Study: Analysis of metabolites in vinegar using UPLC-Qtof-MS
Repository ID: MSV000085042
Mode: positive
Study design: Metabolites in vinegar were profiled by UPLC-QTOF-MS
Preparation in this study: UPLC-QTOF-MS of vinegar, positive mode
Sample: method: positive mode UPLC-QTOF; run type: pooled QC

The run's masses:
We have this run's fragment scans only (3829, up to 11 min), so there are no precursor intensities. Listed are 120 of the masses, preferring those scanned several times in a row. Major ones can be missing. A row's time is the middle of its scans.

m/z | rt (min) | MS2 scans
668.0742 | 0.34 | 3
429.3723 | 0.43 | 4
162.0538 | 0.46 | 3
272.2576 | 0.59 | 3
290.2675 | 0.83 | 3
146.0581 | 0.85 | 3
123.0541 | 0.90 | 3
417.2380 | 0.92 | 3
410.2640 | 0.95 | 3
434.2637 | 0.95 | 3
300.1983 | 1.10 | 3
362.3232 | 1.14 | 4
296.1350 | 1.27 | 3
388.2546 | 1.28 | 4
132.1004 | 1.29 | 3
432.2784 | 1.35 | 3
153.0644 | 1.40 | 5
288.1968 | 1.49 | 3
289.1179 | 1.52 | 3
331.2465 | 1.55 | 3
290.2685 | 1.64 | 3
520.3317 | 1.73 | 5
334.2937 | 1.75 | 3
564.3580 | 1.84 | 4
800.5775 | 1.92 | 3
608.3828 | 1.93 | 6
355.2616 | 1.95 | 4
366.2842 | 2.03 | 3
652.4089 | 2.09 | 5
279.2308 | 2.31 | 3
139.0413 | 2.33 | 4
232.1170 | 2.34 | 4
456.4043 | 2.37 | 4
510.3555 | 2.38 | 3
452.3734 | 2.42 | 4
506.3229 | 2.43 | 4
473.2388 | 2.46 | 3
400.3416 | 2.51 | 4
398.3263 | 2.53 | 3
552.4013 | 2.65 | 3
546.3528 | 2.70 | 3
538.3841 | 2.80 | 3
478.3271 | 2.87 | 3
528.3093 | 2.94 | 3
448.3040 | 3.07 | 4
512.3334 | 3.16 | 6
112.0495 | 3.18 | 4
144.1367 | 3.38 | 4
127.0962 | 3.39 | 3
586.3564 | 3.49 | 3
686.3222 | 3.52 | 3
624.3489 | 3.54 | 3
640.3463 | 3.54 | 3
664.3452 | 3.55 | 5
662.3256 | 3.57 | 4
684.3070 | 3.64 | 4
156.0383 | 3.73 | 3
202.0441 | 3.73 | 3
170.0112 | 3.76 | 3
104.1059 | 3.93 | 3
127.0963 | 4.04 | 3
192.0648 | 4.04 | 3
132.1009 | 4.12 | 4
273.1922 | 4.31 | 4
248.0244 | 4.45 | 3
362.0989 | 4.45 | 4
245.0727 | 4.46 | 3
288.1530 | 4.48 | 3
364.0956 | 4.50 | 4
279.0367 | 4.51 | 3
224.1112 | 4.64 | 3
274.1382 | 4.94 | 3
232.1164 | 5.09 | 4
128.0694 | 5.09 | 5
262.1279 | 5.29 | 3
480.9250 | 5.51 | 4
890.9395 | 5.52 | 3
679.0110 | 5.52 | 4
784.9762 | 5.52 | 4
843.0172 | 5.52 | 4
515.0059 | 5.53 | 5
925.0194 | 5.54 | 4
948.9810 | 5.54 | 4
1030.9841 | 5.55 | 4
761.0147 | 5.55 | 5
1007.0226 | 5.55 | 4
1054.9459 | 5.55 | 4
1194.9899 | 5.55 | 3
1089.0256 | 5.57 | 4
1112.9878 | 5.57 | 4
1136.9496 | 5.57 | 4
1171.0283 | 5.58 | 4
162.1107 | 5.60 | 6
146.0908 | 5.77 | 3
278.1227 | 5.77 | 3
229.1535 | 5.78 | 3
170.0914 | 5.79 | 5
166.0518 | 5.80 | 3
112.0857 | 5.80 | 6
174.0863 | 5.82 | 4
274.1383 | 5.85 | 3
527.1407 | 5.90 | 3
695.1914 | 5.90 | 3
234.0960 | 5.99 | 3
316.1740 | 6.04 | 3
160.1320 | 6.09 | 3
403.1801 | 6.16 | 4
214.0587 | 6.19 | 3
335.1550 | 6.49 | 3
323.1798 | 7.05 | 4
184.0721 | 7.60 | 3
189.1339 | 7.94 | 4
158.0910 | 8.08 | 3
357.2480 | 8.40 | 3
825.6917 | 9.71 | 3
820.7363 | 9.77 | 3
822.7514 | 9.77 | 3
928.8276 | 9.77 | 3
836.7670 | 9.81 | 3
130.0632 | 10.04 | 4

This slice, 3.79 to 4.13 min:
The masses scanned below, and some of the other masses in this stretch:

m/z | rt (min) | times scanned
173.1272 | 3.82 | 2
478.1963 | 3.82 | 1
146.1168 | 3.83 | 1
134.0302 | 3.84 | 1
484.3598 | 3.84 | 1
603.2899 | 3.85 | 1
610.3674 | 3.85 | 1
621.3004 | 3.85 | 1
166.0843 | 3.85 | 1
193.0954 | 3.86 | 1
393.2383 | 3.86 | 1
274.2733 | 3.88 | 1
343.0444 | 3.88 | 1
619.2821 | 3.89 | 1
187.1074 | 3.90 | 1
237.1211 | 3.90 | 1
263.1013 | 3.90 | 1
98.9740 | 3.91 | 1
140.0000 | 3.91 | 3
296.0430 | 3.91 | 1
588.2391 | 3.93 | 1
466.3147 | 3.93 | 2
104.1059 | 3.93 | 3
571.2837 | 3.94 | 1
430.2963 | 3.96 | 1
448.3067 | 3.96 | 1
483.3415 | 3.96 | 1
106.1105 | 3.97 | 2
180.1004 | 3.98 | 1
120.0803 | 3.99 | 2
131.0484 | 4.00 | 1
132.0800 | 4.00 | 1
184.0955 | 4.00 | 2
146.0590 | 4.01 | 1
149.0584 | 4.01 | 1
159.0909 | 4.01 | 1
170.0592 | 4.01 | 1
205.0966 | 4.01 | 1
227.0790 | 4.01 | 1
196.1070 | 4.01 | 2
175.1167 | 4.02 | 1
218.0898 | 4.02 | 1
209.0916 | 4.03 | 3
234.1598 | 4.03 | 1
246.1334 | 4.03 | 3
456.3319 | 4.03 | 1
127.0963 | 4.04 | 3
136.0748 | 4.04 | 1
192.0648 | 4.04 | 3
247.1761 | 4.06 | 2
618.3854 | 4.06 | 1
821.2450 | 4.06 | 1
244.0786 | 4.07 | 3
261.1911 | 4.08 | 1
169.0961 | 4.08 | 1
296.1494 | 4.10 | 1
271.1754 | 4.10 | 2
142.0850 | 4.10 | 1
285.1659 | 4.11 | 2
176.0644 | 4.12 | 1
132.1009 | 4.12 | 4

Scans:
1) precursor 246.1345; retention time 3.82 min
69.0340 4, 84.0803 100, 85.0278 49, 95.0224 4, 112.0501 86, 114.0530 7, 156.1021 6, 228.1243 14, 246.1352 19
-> Losses from the precursor: H2O to 228.1243. Ranked ion formulas (unconfirmed): C11H20NO5+ 0.69. Top candidate: [M+H]+ of C11H19NO5. Under C11H20NO5+: peaks explained: 228.1243 C11H18NO4+, 156.1021 C8H14NO2+, 85.0278 C4H5O2+, 84.0803 C5H10N+, 69.0340 C4H5O+.

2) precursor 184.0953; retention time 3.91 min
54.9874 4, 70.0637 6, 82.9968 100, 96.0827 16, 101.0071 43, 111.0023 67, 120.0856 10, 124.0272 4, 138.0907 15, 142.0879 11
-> Best ion formula, uncertain: C9H14NO3+. Another ion of the same compound would help confirm this. Much of the strong signal is not assigned to this ion.

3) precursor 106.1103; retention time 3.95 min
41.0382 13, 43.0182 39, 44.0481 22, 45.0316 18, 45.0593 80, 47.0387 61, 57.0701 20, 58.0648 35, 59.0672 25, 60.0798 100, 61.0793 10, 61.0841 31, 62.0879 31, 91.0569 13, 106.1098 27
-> By mass alone: 60.0798 C3H10N+.

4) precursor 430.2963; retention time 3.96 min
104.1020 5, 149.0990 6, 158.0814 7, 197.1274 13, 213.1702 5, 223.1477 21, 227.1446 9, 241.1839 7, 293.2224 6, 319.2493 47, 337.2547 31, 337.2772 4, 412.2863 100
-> Tentatively glycocholic acid, CC(CCC(=O)NCC(=O)O)C1CCC2C3C(O)CC4CC(O)CCC4(C)C3CC(O)C12C (C26H43NO6, [M+H-2H2O]+). Estimated probability 0.51.
Peaks:
  158.0814: C7H12NO3+
  223.1477: C17H19+
  227.1446: C16H19O+
  293.2224: C22H29+ (loss of C4H11NO4)
  337.2547: C24H33O+ (loss of C2H7NO3)
  412.2863: C26H38NO3+ (loss of H2O)
Structure candidates, most likely first:
  glycocholic acid, CC(CCC(=O)NCC(=O)O)C1CCC2C3C(O)CC4CC(O)CCC4(C)C3CC(O)C12C as [M+H-2H2O]+, p=0.51
  CC(CCC(=O)NCC(=O)O)C1CCC2C3CCC4CC(=O)CCC4(C)C3CC(O)C12C as [M+H-H2O]+ (in silico), p=0.03
  something else, p=0.46

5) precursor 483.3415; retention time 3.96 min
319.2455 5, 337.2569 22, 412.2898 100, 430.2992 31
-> Appears at about the same time as scan 4, and the two masses fit one molecule, C26H43NO6, as [M+H-2H2O]+ there and [M+NH4]+ here. Tentatively glycocholic acid, CC(CCC(=O)NCC(=O)O)C1CCC2C3C(O)CC4CC(O)CCC4(C)C3CC(O)C12C (C26H43NO6, [M+NH4]+). Estimated probability 0.59. Class: Steroids and steroid derivatives.
Peaks:
  319.2455: C17H35O5+ (loss of C9H12N2O)
  337.2569: C17H37O6+ (loss of C9H10N2)
Structure candidates for C26H43NO6 [M+NH4]+, most likely first:
  glycocholic acid, CC(CCC(=O)NCC(=O)O)C1CCC2C3C(O)CC4CC(O)CCC4(C)C3CC(O)C12C, p=0.59
  something else, p=0.41

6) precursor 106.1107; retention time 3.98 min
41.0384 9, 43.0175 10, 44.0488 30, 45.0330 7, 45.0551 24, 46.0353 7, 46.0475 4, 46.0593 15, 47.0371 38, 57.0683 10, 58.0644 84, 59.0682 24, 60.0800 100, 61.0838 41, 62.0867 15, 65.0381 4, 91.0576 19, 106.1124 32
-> Losses from the precursor: C3H9N to 47.0371. By mass alone: 60.0800 C3H10N+.

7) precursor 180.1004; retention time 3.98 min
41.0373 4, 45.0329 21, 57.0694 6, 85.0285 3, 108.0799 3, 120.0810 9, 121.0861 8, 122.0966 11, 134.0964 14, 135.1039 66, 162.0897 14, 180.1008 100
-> Composition C10H14NO2+; not identified further. Estimated probability 1.00.
Peaks:
  41.0373: C3H5+ (loss of C7H9NO2)
  45.0329: C2H5O+ (loss of C8H9NO)
  57.0694: C4H9+ (loss of C6H5NO2)
  85.0285: C4H5O2+ (loss of C6H9N)
  108.0799: C7H10N+ (loss of C3H4O2)
  120.0810: C8H10N+ (loss of C2H4O2)
  122.0966: C8H12N+ (loss of C2H2O2)
  134.0964: C9H12N+ (loss of CH2O2)
  162.0897: C10H12NO+ (loss of H2O)
  180.1008: C10H14NO2+ precursor

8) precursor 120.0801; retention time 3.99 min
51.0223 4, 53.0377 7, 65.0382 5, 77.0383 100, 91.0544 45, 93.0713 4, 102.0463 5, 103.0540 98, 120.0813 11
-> Composition C8H10N+; not identified further. Possibly formed in the source. Estimated probability 1.00.
Peaks:
  51.0223: C4H3+ (loss of C4H7N)
  53.0377: C4H5+ (loss of C4H5N)
  65.0382: C5H5+ (loss of C3H5N)
  77.0383: C6H5+ (loss of C2H5N)
  91.0544: C7H7+ (loss of CH3N)
  93.0713: C7H9+ (loss of HCN)
  103.0540: C8H7+ (loss of NH3)
  120.0813: C8H10N+ precursor

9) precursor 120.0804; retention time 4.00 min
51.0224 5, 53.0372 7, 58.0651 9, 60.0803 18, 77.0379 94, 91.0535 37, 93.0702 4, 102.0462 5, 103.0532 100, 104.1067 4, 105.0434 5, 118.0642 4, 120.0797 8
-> Composition C8H10N+; not identified further. Possibly formed in the source. Estimated probability 1.00.
Peaks:
  51.0224: C4H3+ (loss of C4H7N)
  53.0372: C4H5+ (loss of C4H5N)
  77.0379: C6H5+ (loss of C2H5N)
  91.0535: C7H7+ (loss of CH3N)
  93.0702: C7H9+ (loss of HCN)
  103.0532: C8H7+ (loss of NH3)
  120.0797: C8H10N+ precursor

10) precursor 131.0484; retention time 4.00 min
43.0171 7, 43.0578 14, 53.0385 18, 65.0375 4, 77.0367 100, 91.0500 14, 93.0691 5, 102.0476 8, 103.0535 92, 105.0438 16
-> Composition C9H7O+; not identified further. Estimated probability 1.00.
Peaks:
  43.0171: C2H3O+ (loss of C7H4)
  65.0375: C5H5+ (loss of C4H2O)
  77.0367: C6H5+ (loss of C3H2O)
  103.0535: C8H7+ (loss of CO)

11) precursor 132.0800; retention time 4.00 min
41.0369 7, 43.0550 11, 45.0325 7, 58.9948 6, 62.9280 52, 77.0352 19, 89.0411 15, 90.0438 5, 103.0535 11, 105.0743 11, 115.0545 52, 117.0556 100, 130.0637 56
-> Composition C9H10N+; not identified further. Possibly formed in the source. Estimated probability 1.00.
Peaks:
  41.0369: C3H5+ (loss of C6H5N)
  43.0550: C3H7+ (loss of C6H3N)
  103.0535: C8H7+ (loss of CH3N)
  115.0545: C9H7+ (loss of NH3)

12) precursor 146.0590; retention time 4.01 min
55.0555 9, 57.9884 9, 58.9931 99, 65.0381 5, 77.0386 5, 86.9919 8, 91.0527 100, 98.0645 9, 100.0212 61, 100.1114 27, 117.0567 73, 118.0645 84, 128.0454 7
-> Composition C9H8NO+; not identified further. Possibly formed in the source. Estimated probability 0.99.
Peaks:
  65.0381: C5H5+ (loss of C4H3NO)
  77.0386: C6H5+ (loss of C3H3NO)
  91.0527: C7H7+ (loss of C2HNO)
  118.0645: C8H8N+ (loss of CO)

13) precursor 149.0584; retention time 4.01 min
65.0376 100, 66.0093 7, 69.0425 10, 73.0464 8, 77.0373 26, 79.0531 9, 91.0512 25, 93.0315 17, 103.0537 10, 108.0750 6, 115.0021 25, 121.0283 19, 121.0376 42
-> Best ion formula, uncertain: C9H9O2+. Another ion of the same compound would help confirm this. Estimated probability 0.90.
Peaks:
  65.0376: C5H5+ (loss of C4H4O2)
  77.0373: C6H5+ (loss of C3H4O2)
  79.0531: C6H7+ (loss of C3H2O2)
  93.0315: C6H5O+ (loss of C3H4O)
  103.0537: C8H7+ (loss of CH2O2)
  121.0283: C7H5O2+ (loss of C2H4)

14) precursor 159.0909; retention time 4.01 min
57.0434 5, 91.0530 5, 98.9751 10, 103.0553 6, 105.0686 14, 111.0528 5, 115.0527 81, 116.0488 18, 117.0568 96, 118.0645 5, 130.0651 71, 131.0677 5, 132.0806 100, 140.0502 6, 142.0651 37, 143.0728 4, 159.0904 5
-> Composition C10H11N2+; not identified further. Estimated probability 1.00. Class: Indoles and derivatives.
Peaks:
  57.0434: C2H5N2+ (loss of C8H6)
  91.0530: C7H7+ (loss of C3H4N2)
  103.0553: C8H7+ (loss of C2H4N2)
  105.0686: C8H9+ (loss of C2H2N2)
  115.0527: C9H7+ (loss of CH4N2)
  116.0488: C8H6N+ (loss of C2H5N)
  118.0645: C8H8N+ (loss of C2H3N)
  130.0651: C9H8N+ (loss of CH3N)
  132.0806: C9H10N+ (loss of HCN)
  142.0651: C10H8N+ (loss of NH3)
  159.0904: C10H11N2+ precursor

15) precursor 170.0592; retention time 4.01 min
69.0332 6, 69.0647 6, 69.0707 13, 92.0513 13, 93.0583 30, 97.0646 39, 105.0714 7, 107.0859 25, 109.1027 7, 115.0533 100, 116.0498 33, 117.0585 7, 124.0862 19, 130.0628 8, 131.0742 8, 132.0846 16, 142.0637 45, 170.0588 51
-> Ion C11H8NO+, likely [M+H]+ of C11H7NO; structure open. Estimated probability 0.88.
Peaks:
  115.0533: C9H7+ (loss of C2HNO)
  116.0498: C8H6N+ (loss of C3H2O)
  142.0637: C10H8N+ (loss of CO)
  170.0588: C11H8NO+ precursor

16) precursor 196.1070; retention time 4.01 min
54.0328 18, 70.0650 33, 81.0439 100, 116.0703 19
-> [M+H]+ of C9H13N3O2, probably 1-(1H-imidazol-5-ylmethyl)pyrrolidine-2-carboxylic acid, O=C(O)C1CCCN1Cc1cnc[nH]1. Estimated probability 0.74. Class: Carboxylic acids and derivatives.
Peaks:
  54.0328: C3H4N+ (loss of C6H10N2O2)
  70.0650: C4H8N+ pyrrolinium (proline/pyrrolidine immonium)
  81.0439: C4H5N2+ (*Cc1cnc[nH]1)
  116.0703: C5H10NO2+ (*N1CCCC1C(=O)O)
Structure candidates for C9H13N3O2 [M+H]+, most likely first:
  1-(1H-imidazol-5-ylmethyl)pyrrolidine-2-carboxylic acid, O=C(O)C1CCCN1Cc1cnc[nH]1, p=0.74
  something else, p=0.26

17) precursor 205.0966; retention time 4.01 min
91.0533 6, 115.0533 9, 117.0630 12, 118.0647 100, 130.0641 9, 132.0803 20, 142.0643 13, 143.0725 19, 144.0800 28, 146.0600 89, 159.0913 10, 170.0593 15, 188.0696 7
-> Putatively Tryptophan (C11H12N2O2, [M+H]+): c12ccccc1c(CC(N)C(=O)O)c[nH]2. Class: Organoheterocyclic compounds > Indoles and derivatives.
Peaks:
  91.0533: C7H7+ (loss of C4H6N2O2)
  115.0533: C9H7+ (loss of C2H6N2O2)
  118.0647: C8H8N+ (*c1c[nH]c2ccccc12)
  130.0641: C9H8N+ indolylmethyl (quinolinium)
  132.0803: C9H10N+ (*Cc1c[nH]c2ccccc12)
  142.0643: C10H8N+ (loss of CH5NO2)
  144.0800: C10H10N+ (loss of CH3NO2)
  146.0600: C9H8NO+ (loss of C2H5NO)
  159.0913: C10H11N2+ tryptophan immonium
  170.0593: C11H8NO+ (loss of H2O + NH3)
  188.0696: C11H10NO2+ (loss of NH3)

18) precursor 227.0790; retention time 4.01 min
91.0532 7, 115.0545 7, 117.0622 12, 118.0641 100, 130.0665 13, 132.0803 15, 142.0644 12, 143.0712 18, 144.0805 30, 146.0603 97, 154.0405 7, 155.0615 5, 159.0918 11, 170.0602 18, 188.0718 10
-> Appears at about the same time as scan 17, and the two masses fit one molecule, C11H12N2O2, as [M+H]+ there and [M+Na]+ here. Tentatively Tryptophan, NC(Cc1c[nH]c2ccccc12)C(=O)O (C11H12N2O2, [M+Na]+). Estimated probability 0.67. Class: Indoles and derivatives. Another ion of the same compound would help confirm this.
Peaks:
  115.0545: C9H7+ (loss of C2H5N2NaO2)
  132.0803: C9H10N+ (loss of C2H2NNaO2)
  142.0644: C10H8N+ (loss of CH4NNaO2)
  144.0805: C10H10N+ (loss of CH2NNaO2)
  146.0603: C9H8NO+ (loss of C2H4NNaO)
  155.0615: C10H7N2+
  159.0918: C10H11N2+ (loss of CHNaO2)
  170.0602: C11H8NO+
  188.0718: C11H10NO2+ (loss of H2NNa)

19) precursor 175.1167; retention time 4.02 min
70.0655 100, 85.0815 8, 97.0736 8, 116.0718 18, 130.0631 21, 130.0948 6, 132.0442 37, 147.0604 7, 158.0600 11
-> Tentatively Arginine, NC(N)=NCCCC(N)C(=O)O or a related isomer (C6H14N4O2, [M+H]+). Estimated probability 0.51. Class: Carboxylic acids and derivatives.
Peaks:
  70.0655: C4H8N+ (loss of C2H7N3O2)
  116.0718: C5H10NO2+ (loss of CH5N3)
Structure candidates for C6H14N4O2 [M+H]+, most likely first:
  Arginine, NC(N)=NCCCC(N)C(=O)O, p=0.44
  something else, p=0.56

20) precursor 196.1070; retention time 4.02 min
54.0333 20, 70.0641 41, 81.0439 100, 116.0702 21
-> [M+H]+ of C9H13N3O2, probably 1-(1H-imidazol-5-ylmethyl)pyrrolidine-2-carboxylic acid, O=C(O)C1CCCN1Cc1cnc[nH]1. Estimated probability 0.74. Class: Carboxylic acids and derivatives.
Peaks:
  54.0333: C3H4N+ (loss of C6H10N2O2)
  70.0641: C4H8N+ pyrrolinium (proline/pyrrolidine immonium)
  81.0439: C4H5N2+ (*Cc1cnc[nH]1)
  116.0702: C5H10NO2+ (*N1CCCC1C(=O)O)
Structure candidates for C9H13N3O2 [M+H]+, most likely first:
  1-(1H-imidazol-5-ylmethyl)pyrrolidine-2-carboxylic acid, O=C(O)C1CCCN1Cc1cnc[nH]1, p=0.74
  something else, p=0.26

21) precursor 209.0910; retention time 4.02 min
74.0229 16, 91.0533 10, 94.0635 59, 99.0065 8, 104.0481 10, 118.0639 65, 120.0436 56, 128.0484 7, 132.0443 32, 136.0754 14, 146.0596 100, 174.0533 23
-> Neutral formula C10H12N2O3 ([M+H]+); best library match Kynurenine, SMILES Nc1ccccc1C(=O)CC(N)C(=O)O. Isomers are not excluded. Belongs to Organooxygen compounds.
Peaks:
  74.0229: C2H4NO2+ (loss of C8H9NO)
  91.0533: C7H7+ (loss of C3H6N2O3)
  94.0635: C6H8N+ (*c1ccccc1N)
  99.0065: C4H3O3+ (loss of C6H10N2)
  104.0481: C7H6N+ (loss of C3H7NO3)
  118.0639: C8H8N+ (loss of C2H5NO3)
  120.0436: C7H6NO+ (*C(=O)c1ccccc1N)
  128.0484: C9H6N+
  132.0443: C8H6NO+ (loss of C2H7NO2)
  136.0754: C8H10NO+ (*CC(=O)c1ccccc1N)
  146.0596: C9H8NO+ (loss of CH5NO2)
  174.0533: C10H8NO2+ (loss of H2O + NH3)

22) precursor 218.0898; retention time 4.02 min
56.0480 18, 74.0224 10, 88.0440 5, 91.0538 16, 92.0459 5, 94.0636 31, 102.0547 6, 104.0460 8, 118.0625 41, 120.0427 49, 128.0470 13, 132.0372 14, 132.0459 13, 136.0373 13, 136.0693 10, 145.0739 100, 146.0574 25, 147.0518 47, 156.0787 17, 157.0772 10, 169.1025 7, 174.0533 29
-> Elutes with scan 16, and the two masses fit one molecule, C9H13N3O2, as [M+H]+ there and [M+Na]+ here. Tentatively 1-(1H-imidazol-5-ylmethyl)pyrrolidine-2-carboxylic acid, O=C(O)C1CCCN1Cc1cnc[nH]1 (C9H13N3O2, [M+Na]+). Estimated probability 0.69. Class: Carboxylic acids and derivatives. Another ion of the same compound would help confirm this.
Peaks:
  56.0480: C3H6N+ (loss of C6H7N2NaO2)
  74.0224: C2H4NO2+ (loss of C7H9N2Na)
  91.0538: C7H7+ (loss of C2H6N3NaO2)
  102.0547: C4H8NO2+ (loss of C5H5N2Na)
  146.0574: C7H9NNaO+ (loss of C2H4N2O)
  147.0518: C6H8N2NaO+ (loss of C3H5NO)
  174.0533: C8H9NNaO2+ (loss of CH4N2)

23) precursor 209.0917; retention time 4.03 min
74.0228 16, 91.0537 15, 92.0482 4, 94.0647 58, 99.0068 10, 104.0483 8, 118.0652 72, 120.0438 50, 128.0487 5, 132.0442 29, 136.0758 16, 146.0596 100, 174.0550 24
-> Neutral formula C10H12N2O3 ([M+H]+); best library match Kynurenine, SMILES Nc1ccccc1C(=O)CC(N)C(=O)O. Stereochemistry is not determined. Compound class: Organic oxygen compounds / Organooxygen compounds.
Peaks:
  74.0228: C2H4NO2+ (loss of C8H9NO)
  91.0537: C7H7+ (loss of C3H6N2O3)
  92.0482: C6H6N+ (*c1ccccc1N)
  94.0647: C6H8N+ (*c1ccccc1N)
  99.0068: C4H3O3+ (loss of C6H10N2)
  104.0483: C7H6N+ (loss of C3H7NO3)
  118.0652: C8H8N+ (loss of C2H5NO3)
  120.0438: C7H6NO+ (*C(=O)c1ccccc1N)
  128.0487: C9H6N+
  132.0442: C8H6NO+ (loss of C2H7NO2)
  136.0758: C8H10NO+ (*CC(=O)c1ccccc1N)
  146.0596: C9H8NO+ (loss of CH5NO2)
  174.0550: C10H8NO2+ (loss of H2O + NH3)

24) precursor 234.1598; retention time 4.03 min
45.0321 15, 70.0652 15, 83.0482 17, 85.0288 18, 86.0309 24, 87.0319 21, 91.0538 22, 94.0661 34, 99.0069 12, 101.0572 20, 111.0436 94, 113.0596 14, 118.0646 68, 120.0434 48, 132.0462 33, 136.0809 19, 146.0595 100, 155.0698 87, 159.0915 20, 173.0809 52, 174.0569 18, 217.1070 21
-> By mass alone: 94.0661 C6H8N+, 70.0652 C4H8N+, 45.0321 C2H5O+. Possible markers: 70.0652 (proline immonium).

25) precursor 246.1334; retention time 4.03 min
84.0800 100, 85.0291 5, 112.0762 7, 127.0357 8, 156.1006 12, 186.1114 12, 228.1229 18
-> Composition C11H20NO5+; not identified further. Estimated probability 0.99.
Peaks:
  84.0800: C5H10N+ (loss of C6H10O5)
  85.0291: C4H5O2+ (loss of C7H15NO3)
  112.0762: C6H10NO+ (loss of C5H10O4)
  156.1006: C8H14NO2+ (loss of C3H6O3)
  186.1114: C9H16NO3+ (loss of C2H4O2)
  228.1229: C11H18NO4+ (loss of H2O)

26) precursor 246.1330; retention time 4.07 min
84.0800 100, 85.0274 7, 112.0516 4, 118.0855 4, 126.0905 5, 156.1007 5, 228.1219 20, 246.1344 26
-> Composition C11H20NO5+; not identified further. Estimated probability 0.99.
Peaks:
  84.0800: C5H10N+ (loss of C6H10O5)
  85.0274: C4H5O2+ (loss of C7H15NO3)
  118.0855: C5H12NO2+ (loss of C6H8O3)
  126.0905: C7H12NO+ (loss of C4H8O4)
  156.1007: C8H14NO2+ (loss of C3H6O3)
  228.1219: C11H18NO4+ (loss of H2O)
  246.1344: C11H20NO5+ precursor

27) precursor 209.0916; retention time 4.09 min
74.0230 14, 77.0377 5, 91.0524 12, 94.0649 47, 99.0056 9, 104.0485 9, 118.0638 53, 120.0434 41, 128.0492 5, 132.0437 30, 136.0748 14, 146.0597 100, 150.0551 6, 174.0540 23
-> [M+H]+ of Kynurenine (C10H12N2O3); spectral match. OC(=O)C(N)CC(=O)c1ccccc1N. Class: Organooxygen compounds.
Peaks:
  74.0230: C2H4NO2+ (loss of C8H9NO)
  77.0377: C6H5+ phenyl
  91.0524: C7H7+ (loss of C3H6N2O3)
  94.0649: C6H8N+ (*c1ccccc1N)
  99.0056: C4H3O3+ (loss of C6H10N2)
  104.0485: C7H6N+ (loss of C3H7NO3)
  118.0638: C8H8N+ (loss of C2H5NO3)
  120.0434: C7H6NO+ (*C(=O)c1ccccc1N)
  128.0492: C9H6N+
  132.0437: C8H6NO+ (loss of C2H7NO2)
  136.0748: C8H10NO+ (*CC(=O)c1ccccc1N)
  146.0597: C9H8NO+ (loss of CH5NO2)
  150.0551: C8H8NO2+ (loss of C2H5NO)
  174.0540: C10H8NO2+ (loss of H2O + NH3)

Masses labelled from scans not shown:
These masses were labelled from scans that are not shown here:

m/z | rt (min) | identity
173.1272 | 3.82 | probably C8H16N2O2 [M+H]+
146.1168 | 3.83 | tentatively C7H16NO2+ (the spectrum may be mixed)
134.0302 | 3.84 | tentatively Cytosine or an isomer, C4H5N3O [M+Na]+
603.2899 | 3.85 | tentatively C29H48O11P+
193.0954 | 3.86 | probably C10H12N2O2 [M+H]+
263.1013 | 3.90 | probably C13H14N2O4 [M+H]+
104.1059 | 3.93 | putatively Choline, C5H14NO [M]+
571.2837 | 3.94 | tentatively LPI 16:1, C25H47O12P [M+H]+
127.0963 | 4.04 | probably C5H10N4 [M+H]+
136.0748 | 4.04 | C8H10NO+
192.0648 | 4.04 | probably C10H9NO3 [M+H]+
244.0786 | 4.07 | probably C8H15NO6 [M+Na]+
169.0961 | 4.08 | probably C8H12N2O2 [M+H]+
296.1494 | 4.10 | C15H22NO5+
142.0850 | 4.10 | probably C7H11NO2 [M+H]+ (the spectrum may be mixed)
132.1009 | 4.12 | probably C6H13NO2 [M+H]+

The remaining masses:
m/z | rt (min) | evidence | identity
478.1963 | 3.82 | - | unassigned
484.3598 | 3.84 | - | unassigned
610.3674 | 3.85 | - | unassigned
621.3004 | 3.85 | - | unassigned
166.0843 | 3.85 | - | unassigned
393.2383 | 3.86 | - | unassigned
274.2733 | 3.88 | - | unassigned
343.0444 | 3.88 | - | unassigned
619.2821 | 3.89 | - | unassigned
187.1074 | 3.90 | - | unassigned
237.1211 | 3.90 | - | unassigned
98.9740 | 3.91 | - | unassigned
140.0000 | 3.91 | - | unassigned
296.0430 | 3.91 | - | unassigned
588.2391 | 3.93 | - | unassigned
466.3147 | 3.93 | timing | probably [M+H]+ of the molecule that gives 483.3415 (tentatively glycocholic acid)
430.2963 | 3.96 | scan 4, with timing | probably [M+H-2H2O]+ of the molecule that gives 483.3415 (tentatively glycocholic acid)
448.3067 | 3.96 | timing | probably [M+H-H2O]+ of the molecule that gives 483.3415 (tentatively glycocholic acid)
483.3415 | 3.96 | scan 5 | tentatively glycocholic acid, C26H43NO6 [M+NH4]+
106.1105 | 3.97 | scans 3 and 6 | unassigned
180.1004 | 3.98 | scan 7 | C10H14NO2+
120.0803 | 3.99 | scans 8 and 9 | C8H10N+
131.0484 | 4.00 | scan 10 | C9H7O+
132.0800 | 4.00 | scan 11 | C9H10N+
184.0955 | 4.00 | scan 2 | tentatively C9H14NO3+ (the spectrum may be mixed)
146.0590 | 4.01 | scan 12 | C9H8NO+
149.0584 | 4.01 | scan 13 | tentatively C9H9O2+
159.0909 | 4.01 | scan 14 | C10H11N2+
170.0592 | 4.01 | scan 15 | probably C11H7NO [M+H]+
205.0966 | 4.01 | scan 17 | putatively Tryptophan, C11H12N2O2 [M+H]+
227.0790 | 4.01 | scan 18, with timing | probably [M+Na]+ of the molecule that gives 205.0966 (putatively Tryptophan)
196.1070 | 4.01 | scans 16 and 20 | likely 1-(1H-imidazol-5-ylmethyl)pyrrolidine-2-carboxylic acid, C9H13N3O2 [M+H]+
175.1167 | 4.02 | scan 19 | tentatively Arginine or an isomer, C6H14N4O2 [M+H]+
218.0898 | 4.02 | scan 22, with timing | probably [M+Na]+ of the molecule that gives 196.1070 (C9H13N3O2)
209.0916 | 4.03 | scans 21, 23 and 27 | putatively Kynurenine, C10H12N2O3 [M+H]+
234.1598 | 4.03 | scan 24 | unassigned
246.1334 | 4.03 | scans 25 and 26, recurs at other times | C11H20NO5+ (perhaps background, or a peak's tail)
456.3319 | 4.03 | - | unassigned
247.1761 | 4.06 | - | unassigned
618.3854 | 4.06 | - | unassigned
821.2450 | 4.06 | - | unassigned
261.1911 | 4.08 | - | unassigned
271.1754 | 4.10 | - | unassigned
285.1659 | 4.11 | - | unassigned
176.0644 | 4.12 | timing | probably [M+2Na-H]+ of the molecule that gives 132.1009 (C6H13NO2)

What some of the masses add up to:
- At 3.96 min, 4 masses probably come from one molecule, tentatively glycocholic acid (C26H43NO6): 483.3415 [M+NH4]+, 466.3147 [M+H]+, 448.3067 [M+H-H2O]+ and 430.2963 [M+H-2H2O]+.
- At 4.01 min, 2 masses probably come from one molecule, putatively Tryptophan (C11H12N2O2): 205.0966 [M+H]+ and 227.0790 [M+Na]+.
- At 4.01 min, 2 masses probably come from one molecule, likely 1-(1H-imidazol-5-ylmethyl)pyrrolidine-2-carboxylic acid (C9H13N3O2): 196.1070 [M+H]+ and 218.0898 [M+Na]+.
- At 4.12 min, 2 masses probably come from one molecule, C6H13NO2: 132.1009 [M+H]+ and 176.0644 [M+2Na-H]+.